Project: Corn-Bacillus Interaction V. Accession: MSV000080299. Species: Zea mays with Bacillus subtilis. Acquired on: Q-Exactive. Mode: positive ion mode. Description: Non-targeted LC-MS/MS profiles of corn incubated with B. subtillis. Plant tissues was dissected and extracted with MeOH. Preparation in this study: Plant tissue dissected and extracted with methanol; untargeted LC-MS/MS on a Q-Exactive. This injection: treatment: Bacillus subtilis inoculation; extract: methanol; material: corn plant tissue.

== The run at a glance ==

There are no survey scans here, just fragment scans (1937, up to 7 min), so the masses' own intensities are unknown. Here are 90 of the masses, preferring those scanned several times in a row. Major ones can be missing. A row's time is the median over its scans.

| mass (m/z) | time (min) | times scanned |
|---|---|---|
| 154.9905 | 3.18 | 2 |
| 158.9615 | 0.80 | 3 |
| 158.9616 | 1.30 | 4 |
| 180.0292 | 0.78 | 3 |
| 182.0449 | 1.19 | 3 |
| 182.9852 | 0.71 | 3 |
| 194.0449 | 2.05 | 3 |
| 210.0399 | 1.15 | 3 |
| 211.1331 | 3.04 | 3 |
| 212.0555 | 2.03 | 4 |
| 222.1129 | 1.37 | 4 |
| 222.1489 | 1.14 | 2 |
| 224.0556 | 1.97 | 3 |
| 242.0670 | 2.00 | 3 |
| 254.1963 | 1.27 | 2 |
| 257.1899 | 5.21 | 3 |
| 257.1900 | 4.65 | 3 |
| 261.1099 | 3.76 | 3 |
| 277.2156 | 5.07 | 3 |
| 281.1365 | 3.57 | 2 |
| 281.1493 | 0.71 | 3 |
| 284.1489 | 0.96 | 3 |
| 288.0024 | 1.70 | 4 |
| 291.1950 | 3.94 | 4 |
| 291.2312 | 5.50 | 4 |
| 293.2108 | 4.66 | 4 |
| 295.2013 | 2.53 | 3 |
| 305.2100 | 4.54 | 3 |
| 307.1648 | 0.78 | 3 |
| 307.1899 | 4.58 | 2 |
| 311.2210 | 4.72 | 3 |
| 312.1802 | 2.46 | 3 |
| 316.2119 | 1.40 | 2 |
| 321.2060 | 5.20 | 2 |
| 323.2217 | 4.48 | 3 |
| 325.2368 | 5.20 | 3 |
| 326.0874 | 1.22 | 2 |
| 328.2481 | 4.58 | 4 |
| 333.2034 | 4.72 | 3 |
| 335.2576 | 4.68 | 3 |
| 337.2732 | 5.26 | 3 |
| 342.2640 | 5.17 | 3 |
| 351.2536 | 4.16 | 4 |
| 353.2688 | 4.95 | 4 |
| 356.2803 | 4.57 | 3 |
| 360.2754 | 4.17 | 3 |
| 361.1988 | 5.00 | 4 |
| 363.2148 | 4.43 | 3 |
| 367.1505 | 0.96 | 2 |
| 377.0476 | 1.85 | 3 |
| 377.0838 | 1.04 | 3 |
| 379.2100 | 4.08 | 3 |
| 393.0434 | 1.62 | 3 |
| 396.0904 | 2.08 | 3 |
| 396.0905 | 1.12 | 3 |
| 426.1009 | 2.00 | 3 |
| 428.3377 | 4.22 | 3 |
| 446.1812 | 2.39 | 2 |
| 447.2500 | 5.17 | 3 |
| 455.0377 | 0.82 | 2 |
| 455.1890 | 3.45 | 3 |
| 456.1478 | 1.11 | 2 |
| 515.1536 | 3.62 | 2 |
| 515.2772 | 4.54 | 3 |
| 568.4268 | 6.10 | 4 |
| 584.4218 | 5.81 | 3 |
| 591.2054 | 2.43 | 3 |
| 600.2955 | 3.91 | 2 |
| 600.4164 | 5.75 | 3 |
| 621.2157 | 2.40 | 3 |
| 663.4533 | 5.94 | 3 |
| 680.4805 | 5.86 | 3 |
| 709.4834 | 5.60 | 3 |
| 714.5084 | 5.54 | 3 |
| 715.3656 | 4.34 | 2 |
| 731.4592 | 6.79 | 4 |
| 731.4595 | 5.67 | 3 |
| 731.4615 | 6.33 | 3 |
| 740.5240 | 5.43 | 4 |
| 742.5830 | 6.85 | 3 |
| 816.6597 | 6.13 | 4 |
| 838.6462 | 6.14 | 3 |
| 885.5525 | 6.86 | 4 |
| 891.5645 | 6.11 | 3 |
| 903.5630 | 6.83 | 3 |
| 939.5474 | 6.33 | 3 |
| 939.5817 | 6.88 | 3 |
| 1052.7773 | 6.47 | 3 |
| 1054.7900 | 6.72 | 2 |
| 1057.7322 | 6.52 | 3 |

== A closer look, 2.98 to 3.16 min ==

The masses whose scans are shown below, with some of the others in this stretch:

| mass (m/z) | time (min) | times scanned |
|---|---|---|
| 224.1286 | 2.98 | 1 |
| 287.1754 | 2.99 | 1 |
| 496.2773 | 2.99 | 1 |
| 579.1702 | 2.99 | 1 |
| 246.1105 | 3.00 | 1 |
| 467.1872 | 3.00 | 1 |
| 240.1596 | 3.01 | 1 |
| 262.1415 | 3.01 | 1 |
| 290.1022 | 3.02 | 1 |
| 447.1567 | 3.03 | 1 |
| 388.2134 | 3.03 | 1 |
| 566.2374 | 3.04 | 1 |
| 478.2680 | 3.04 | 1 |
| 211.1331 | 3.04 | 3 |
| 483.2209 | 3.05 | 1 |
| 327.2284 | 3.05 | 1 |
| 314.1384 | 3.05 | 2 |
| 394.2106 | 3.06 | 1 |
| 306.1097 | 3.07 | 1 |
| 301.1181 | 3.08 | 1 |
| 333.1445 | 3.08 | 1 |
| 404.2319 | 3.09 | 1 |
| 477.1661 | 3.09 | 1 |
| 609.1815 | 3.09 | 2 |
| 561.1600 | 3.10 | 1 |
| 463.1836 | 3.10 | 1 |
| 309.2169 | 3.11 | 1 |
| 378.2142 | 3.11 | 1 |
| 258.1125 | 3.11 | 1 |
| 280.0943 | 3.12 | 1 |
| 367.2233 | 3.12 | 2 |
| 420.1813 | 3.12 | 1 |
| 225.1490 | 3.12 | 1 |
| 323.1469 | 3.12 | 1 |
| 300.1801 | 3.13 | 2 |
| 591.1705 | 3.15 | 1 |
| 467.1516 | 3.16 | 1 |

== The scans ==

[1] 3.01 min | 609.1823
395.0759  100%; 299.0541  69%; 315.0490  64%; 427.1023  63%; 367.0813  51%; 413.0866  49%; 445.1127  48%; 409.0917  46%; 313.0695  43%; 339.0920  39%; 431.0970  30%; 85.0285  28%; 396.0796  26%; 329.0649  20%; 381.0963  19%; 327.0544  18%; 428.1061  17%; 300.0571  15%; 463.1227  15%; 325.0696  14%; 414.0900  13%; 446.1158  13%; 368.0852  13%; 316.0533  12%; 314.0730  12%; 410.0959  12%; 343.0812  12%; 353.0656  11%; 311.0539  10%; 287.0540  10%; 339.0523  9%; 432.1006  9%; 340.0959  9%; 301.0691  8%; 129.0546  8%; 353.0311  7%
Composition C28H33O15+; not identified further. Class: Flavonoids.
Peaks: m/z 463.1227 C22H23O11+ (C6H10O4 lost) | m/z 445.1127 C22H21O10+ (C6H12O5 lost) | m/z 431.0970 C21H19O10+ (C7H14O5 lost) | m/z 427.1023 C22H19O9+ (C6H14O6 lost) | m/z 413.0866 C21H17O9+ (C7H16O6 lost) | m/z 381.0963 C21H17O7+ | m/z 367.0813 C20H15O7+ | m/z 353.0656 C19H13O7+ | m/z 343.0812 C18H15O7+ | m/z 339.0920 C12H19O11+ | m/z 339.0523 C18H11O7+ | m/z 329.0649 C17H13O7+ | m/z 327.0544 C10H15O12+ | m/z 325.0696 C18H13O6+ | m/z 315.0490 C16H11O7+ | m/z 313.0695 C17H13O6+ | m/z 311.0539 C17H11O6+ | m/z 301.0691 C16H13O6+ | m/z 299.0541 C16H11O6+ | m/z 287.0540 C15H11O6+ | m/z 129.0546 C6H9O3+ | m/z 85.0285 C4H5O2+

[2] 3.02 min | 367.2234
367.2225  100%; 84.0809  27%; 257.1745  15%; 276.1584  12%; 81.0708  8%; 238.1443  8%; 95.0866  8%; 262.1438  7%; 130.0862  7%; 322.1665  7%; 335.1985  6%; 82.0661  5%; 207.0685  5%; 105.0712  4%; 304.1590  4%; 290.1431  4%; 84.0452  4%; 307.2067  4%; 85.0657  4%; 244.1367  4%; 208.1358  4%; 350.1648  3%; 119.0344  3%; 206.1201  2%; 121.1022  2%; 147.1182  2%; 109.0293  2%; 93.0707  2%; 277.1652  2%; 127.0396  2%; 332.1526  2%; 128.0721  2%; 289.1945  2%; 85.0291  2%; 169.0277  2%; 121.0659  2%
Neutral losses: CH4O to 335.1985, C2H7N to 322.1665. By mass alone: 127.0396 C6H7O3+, 121.1022 C9H13+, 121.0659 C8H9O+, 109.0293 C6H5O2+, 95.0866 C7H11+, 93.0707 C7H9+, 85.0657 C5H9O+, 85.0291 C4H5O2+, 84.0809 C5H10N+, 84.0452 C4H6NO+, 82.0661 C5H8N+, 81.0708 C6H9+. Possible markers: 84.0809 (lysine or pipecolate immonium).

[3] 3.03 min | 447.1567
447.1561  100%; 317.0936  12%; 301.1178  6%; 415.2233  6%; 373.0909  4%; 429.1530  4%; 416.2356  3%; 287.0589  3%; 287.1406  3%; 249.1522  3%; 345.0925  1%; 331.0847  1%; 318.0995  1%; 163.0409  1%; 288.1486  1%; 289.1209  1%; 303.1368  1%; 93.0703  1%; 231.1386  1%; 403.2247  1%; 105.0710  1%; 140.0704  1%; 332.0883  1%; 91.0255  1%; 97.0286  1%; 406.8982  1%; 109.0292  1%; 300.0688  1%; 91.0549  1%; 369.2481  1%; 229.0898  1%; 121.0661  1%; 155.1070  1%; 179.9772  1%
Ion C20H28N2NaO6S+, likely [M+Na]+ of C20H28N2O6S; structure open. A better scan would help confirm this.
Peaks: m/z 447.1561 C20H28N2NaO6S+ precursor | m/z 345.0925 C17H17N2O4S+ | m/z 331.0847 C15H18NNaO4S+• | m/z 287.0589 C12H15O6S+ (C8H13N2Na lost) | m/z 249.1522 C12H25O3S+ (C8H3N2NaO3 lost) | m/z 231.1386 C15H19O2+ | m/z 229.0898 C11H17O3S+ | m/z 155.1070 C9H15O2+ | m/z 140.0704 C7H10NO2+ | m/z 109.0292 C6H5O2+ | m/z 105.0710 C8H9+ | m/z 97.0286 C5H5O2+ | m/z 93.0703 C7H9+ | m/z 91.0549 C7H7+ | m/z 91.0255 C3H4N2Na+

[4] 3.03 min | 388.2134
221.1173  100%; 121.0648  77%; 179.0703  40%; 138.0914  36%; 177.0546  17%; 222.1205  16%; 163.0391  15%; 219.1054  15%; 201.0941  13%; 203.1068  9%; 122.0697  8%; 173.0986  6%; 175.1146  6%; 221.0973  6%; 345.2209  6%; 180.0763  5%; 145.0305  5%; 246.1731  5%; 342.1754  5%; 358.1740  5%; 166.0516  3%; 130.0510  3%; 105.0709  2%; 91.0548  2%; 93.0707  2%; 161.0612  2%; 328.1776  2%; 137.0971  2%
Best ion formula, uncertain: C22H30NO5+.
Peaks: m/z 221.1173 C13H17O3+ (C9H13NO2 lost) | m/z 203.1068 C13H15O2+ (C9H15NO3 lost) | m/z 179.0703 C10H11O3+ | m/z 177.0546 C10H9O3+ | m/z 163.0391 C9H7O3+ | m/z 138.0914 C8H12NO+ | m/z 121.0648 C8H9O+

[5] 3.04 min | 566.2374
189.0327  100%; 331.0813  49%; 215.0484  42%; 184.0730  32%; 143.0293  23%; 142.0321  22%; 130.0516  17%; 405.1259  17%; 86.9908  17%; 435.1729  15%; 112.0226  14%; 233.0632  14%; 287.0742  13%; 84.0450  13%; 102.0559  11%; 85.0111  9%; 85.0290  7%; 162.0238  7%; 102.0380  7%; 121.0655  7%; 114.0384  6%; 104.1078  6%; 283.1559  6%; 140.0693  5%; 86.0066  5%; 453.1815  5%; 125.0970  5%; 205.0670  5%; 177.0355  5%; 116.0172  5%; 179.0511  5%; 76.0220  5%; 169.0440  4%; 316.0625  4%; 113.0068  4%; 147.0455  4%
By mass alone: 125.0970 C8H13O+, 121.0655 C8H9O+, 104.1078 C5H14NO+, 102.0559 C4H8NO2+, 85.0290 C4H5O2+, 84.0450 C4H6NO+.

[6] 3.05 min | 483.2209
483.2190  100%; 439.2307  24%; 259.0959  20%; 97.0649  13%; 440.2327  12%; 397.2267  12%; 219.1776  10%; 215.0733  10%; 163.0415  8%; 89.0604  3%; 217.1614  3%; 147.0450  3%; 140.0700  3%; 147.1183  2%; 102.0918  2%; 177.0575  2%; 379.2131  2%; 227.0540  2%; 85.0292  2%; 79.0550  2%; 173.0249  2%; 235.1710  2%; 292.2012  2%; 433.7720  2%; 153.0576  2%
Ion C22H36NaO10+, likely [M+Na]+ of C22H36O10; structure open. A better scan would help confirm this.
Peaks: m/z 483.2190 C22H36NaO10+ precursor | m/z 439.2307 C21H36NaO8+ (CO2 lost) | m/z 379.2131 C21H31O6+ | m/z 235.1710 C15H23O2+ | m/z 147.0450 C9H7O2+ | m/z 97.0649 C6H9O+ | m/z 89.0604 C4H9O2+ | m/z 85.0292 C4H5O2+ | m/z 79.0550 C6H7+

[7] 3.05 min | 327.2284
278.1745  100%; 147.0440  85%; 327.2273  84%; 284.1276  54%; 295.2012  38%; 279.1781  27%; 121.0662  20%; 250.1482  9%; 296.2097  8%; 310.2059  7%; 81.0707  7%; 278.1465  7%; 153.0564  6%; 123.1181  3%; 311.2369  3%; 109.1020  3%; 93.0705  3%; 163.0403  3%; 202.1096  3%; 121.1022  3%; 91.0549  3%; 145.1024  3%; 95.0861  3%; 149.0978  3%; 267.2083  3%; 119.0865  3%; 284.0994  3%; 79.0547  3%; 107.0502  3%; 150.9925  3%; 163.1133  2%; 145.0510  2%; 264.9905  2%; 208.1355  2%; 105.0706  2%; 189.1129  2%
Best ion formula, uncertain: C17H31N2O4+. A better scan would help confirm this.
Peaks: m/z 327.2273 C17H31N2O4+ precursor | m/z 295.2012 C16H27N2O3+ (CH4O lost) | m/z 278.1745 C16H24NO3+ | m/z 147.0440 C9H7O2+ | m/z 81.0707 C6H9+

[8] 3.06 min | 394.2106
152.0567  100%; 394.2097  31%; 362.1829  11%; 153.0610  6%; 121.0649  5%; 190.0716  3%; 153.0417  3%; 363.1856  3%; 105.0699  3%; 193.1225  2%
Ion C18H28N5O5+, likely [M+H]+ of C18H27N5O5; structure open. Class: Purine nucleosides.
Peaks: m/z 394.2097 C18H28N5O5+ precursor | m/z 362.1829 C17H24N5O4+ (CH4O lost) | m/z 152.0567 C5H6N5O+ | m/z 121.0649 C8H9O+
Possible structures for C18H27N5O5 [M+H]+ (probability): CCCCCCCC(=O)Nc1nc2c(ncn2C2CC(O)C(CO)O2)c(=O)[nH]1 (in silico), p=15% | CCCCCCCC(=O)C1(n2cnc3c(=O)[nH]c(N)nc32)CC(O)C(CO)O1, p=4% | Nc1nc2c(ncn2CCC(CO)(CO)COC(=O)C2CCCCC2)c(=O)[nH]1, p=4% | none of these, p=77%

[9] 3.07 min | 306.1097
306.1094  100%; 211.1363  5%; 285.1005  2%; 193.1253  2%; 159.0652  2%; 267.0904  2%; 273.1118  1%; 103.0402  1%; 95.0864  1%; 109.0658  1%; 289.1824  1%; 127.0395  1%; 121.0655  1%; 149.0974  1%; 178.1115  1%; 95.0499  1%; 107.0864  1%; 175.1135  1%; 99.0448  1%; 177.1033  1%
By mass alone: 121.0655 C8H9O+, 109.0658 C7H9O+, 107.0864 C8H11+, 99.0448 C5H7O2+, 95.0864 C7H11+, 95.0499 C6H7O+.

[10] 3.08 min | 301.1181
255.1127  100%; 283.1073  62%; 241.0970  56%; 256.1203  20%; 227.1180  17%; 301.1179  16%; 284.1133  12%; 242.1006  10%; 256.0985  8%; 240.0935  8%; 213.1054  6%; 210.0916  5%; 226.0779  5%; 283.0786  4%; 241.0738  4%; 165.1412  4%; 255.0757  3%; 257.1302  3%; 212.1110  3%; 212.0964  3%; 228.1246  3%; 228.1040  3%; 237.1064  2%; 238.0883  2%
Composition C16H17N2O4+; not identified further.
Peaks: m/z 301.1179 C16H17N2O4+ precursor | m/z 283.1073 C16H15N2O3+ (H2O lost) | m/z 256.1203 C15H16N2O2+• | m/z 256.0985 C15H14NO3+ (CH3NO lost) | m/z 255.1127 C15H15N2O2+ (CH2O2 lost) | m/z 241.0970 C14H13N2O2+ (C2H4O2 lost) | m/z 227.1180 C14H15N2O+ (C2H2O3 lost) | m/z 210.0916 C14H12NO+ (C2H5NO3 lost)

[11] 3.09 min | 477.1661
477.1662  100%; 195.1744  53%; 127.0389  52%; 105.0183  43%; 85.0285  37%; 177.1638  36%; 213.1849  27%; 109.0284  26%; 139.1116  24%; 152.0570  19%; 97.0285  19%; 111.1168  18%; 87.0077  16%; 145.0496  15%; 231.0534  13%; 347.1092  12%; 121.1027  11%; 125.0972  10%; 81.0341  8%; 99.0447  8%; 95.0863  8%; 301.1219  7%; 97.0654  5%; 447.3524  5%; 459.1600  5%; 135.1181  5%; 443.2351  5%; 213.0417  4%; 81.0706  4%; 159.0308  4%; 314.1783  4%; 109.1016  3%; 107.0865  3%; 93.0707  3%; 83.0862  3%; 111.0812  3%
By mass alone: 135.1181 C10H15+, 125.0972 C8H13O+, 111.1168 C8H15+, 111.0812 C7H11O+, 109.1016 C8H13+, 107.0865 C8H11+, 105.0183 C3H5O4+, 99.0447 C5H7O2+, 97.0654 C6H9O+, 95.0863 C7H11+, 93.0707 C7H9+, 87.0077 C3H3O3+, 85.0285 C4H5O2+, 83.0862 C6H11+, 81.0706 C6H9+, 81.0341 C5H5O+.

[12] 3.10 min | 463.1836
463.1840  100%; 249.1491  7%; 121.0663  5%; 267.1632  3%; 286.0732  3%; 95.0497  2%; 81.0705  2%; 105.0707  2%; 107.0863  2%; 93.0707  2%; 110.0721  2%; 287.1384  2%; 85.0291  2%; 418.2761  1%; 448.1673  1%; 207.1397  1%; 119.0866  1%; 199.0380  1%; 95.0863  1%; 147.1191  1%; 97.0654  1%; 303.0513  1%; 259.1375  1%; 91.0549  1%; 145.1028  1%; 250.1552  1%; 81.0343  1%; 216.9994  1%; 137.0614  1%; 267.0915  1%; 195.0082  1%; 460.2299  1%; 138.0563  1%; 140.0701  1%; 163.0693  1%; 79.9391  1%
Tentatively Diferuloyl putrescine, COc1cc(C=CC(=O)NCCCCNC(=O)C=Cc2ccc(O)c(OC)c2)ccc1O (C24H28N2O6, [M+Na]+). Class: Cinnamic acids and derivatives. This ion alone may not settle the call.
Peaks: m/z 463.1840 C24H28N2NaO6+ precursor | m/z 303.0513 C16H10NNaO4+• | m/z 286.0732 C15H12NO5+ (C9H16NNaO lost) | m/z 267.1632 C18H21NO+• | m/z 249.1491 C15H21O3+ | m/z 140.0701 C7H10NO2+ | m/z 119.0866 C9H11+ | m/z 107.0863 C8H11+ | m/z 105.0707 C8H9+ | m/z 97.0654 C6H9O+ | m/z 95.0863 C7H11+ | m/z 95.0497 C6H7O+ | m/z 93.0707 C7H9+ | m/z 91.0549 C7H7+ | m/z 85.0291 C4H5O2+ | m/z 81.0705 C6H9+ | m/z 81.0343 C5H5O+

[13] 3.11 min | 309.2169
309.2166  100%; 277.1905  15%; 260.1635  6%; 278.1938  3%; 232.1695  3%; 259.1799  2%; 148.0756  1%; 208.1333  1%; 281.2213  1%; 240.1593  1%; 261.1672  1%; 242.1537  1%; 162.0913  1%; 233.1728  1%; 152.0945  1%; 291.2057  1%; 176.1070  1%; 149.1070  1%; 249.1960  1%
Best ion formula, uncertain: C17H29N2O3+. A better scan would help confirm this.
Peaks: m/z 309.2166 C17H29N2O3+ precursor | m/z 291.2057 C17H27N2O2+ (H2O lost) | m/z 281.2213 C16H29N2O2+ (CO lost) | m/z 277.1905 C16H25N2O2+ (CH4O lost) | m/z 260.1635 C16H22NO2+ | m/z 259.1799 C16H23N2O+ | m/z 242.1537 C16H20NO+ | m/z 240.1593 C13H22NO3+ (C4H7N lost) | m/z 232.1695 C15H22NO+ (C2H7NO2 lost) | m/z 208.1333 C12H18NO2+ (C5H11NO lost) | m/z 162.0913 C10H12NO+ (C7H17NO2 lost) | m/z 148.0756 C9H10NO+ (C8H19NO2 lost)

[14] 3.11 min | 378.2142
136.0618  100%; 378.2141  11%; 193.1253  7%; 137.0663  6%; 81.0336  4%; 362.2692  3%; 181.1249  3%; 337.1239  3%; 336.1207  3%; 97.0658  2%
Best ion formula, uncertain: C18H28N5O4+.
Peaks: m/z 378.2141 C18H28N5O4+ precursor | m/z 136.0618 C5H6N5+
Possible structures for C18H27N5O4 [M+H]+ (probability): COC(=O)CCCCCCCC1OC(n2cnc3c(N)ncnc32)CC1O (in silico), p=13% | none of these, p=87%

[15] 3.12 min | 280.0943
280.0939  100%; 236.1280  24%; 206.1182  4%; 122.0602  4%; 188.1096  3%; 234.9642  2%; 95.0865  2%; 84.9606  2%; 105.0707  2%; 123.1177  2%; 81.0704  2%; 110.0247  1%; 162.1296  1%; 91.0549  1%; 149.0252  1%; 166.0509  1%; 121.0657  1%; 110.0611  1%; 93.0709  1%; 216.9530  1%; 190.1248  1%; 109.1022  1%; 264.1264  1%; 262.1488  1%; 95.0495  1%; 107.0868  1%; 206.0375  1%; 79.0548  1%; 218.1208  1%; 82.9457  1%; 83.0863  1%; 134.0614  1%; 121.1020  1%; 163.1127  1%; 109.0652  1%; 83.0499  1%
Composition C15H15NNaO3+; not identified further. This ion alone may not settle the call.

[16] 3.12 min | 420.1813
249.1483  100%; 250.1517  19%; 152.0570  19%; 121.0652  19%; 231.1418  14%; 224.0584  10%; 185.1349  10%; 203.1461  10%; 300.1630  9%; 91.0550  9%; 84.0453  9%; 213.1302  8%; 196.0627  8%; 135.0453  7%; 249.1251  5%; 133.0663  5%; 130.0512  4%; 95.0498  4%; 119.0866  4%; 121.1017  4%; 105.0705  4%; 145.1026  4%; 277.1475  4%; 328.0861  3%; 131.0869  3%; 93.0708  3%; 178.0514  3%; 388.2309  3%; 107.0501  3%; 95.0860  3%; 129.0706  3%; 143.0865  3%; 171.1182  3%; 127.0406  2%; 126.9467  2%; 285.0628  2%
By mass alone: 91.0550 C7H7+, 84.0453 C4H6NO+.

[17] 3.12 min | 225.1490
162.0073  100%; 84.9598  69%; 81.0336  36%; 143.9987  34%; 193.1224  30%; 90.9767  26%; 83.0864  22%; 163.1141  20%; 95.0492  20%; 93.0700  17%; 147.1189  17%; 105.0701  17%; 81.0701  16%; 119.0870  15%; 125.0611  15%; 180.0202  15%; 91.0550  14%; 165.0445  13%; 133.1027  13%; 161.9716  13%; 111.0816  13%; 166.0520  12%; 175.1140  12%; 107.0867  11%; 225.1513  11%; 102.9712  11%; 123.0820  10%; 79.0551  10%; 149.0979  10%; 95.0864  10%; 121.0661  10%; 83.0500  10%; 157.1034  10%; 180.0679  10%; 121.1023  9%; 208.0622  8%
Ion C13H21O3+, likely [M+H]+ of C13H20O3; structure open. Much of the strong signal is not assigned to this ion.

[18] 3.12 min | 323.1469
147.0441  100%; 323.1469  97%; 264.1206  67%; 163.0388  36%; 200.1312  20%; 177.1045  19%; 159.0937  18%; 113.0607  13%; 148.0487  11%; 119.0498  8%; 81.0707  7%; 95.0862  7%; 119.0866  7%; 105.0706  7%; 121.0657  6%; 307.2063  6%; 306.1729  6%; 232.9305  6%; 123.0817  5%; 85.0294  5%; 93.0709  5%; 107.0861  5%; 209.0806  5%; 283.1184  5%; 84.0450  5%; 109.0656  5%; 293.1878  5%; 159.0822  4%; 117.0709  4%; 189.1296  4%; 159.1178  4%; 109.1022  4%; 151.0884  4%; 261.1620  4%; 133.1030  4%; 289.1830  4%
Best ion formula, uncertain: C15H24NaO6+. The call may need more than this one scan.
Peaks: m/z 323.1469 C15H24NaO6+ precursor | m/z 209.0806 C11H13O4+ | m/z 163.0388 C9H7O3+ | m/z 147.0441 C9H7O2+ | m/z 123.0817 C8H11O+ | m/z 121.0657 C8H9O+ | m/z 119.0866 C9H11+ | m/z 119.0498 C8H7O+ | m/z 117.0709 C9H9+ | m/z 113.0607 C6H9O2+ | m/z 109.0656 C7H9O+ | m/z 107.0861 C8H11+ | m/z 105.0706 C8H9+ | m/z 95.0862 C7H11+ | m/z 93.0709 C7H9+ | m/z 85.0294 C4H5O2+ | m/z 81.0707 C6H9+

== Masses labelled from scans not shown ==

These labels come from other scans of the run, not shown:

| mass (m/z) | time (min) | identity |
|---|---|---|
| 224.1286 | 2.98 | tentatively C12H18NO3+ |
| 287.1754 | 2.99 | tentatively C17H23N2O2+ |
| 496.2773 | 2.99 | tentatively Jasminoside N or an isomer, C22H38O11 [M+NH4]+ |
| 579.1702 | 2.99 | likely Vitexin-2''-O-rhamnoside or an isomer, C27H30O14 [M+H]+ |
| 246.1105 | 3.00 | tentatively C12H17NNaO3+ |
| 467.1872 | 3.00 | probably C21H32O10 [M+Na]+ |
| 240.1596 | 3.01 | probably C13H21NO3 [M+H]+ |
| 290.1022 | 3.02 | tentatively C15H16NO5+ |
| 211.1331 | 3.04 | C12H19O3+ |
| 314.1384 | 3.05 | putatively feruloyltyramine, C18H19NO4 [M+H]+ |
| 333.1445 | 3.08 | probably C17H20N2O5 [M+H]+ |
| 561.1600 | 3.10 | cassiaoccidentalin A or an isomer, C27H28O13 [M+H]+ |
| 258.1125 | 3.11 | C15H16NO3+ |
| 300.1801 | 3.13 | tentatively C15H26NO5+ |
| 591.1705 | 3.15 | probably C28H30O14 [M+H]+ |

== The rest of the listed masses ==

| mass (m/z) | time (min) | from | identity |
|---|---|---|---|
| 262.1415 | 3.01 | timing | probably [M+Na]+ of the molecule that gives 240.1596 (C13H21NO3) |
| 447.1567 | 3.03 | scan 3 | probably C20H28N2O6S [M+Na]+ |
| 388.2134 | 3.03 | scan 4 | tentatively C22H30NO5+ |
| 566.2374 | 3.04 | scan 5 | unlabelled |
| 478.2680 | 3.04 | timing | probably [M+NH4]+ of the molecule that gives 483.2209 (C22H36O10) |
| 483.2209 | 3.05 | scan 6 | probably C22H36O10 [M+Na]+ |
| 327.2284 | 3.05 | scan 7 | tentatively C17H31N2O4+ |
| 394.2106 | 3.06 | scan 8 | probably C18H27N5O5 [M+H]+ |
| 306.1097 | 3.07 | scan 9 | unlabelled |
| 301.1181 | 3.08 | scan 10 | C16H17N2O4+ |
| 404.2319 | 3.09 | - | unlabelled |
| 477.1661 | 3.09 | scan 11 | unlabelled |
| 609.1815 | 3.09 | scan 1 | C28H33O15+ |
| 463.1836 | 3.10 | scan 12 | tentatively Diferuloyl putrescine, C24H28N2O6 [M+Na]+ |
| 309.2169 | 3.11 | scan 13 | tentatively C17H29N2O3+ |
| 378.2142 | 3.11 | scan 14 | tentatively C18H28N5O4+ |
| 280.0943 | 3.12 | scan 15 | probably C15H15NNaO3+ |
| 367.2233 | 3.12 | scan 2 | unlabelled |
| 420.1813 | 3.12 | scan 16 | unlabelled |
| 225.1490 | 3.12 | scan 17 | probably C13H20O3 [M+H]+ (the spectrum may be mixed) |
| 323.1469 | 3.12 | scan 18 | tentatively C15H24NaO6+ |
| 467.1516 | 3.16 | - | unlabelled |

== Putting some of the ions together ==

- At 3.01 min, 2 masses probably come from one molecule, C13H21NO3: 240.1596 [M+H]+ and 262.1415 [M+Na]+.
- At 3.05 min, 2 masses probably come from one molecule, C22H36O10: 483.2209 [M+Na]+ and 478.2680 [M+NH4]+.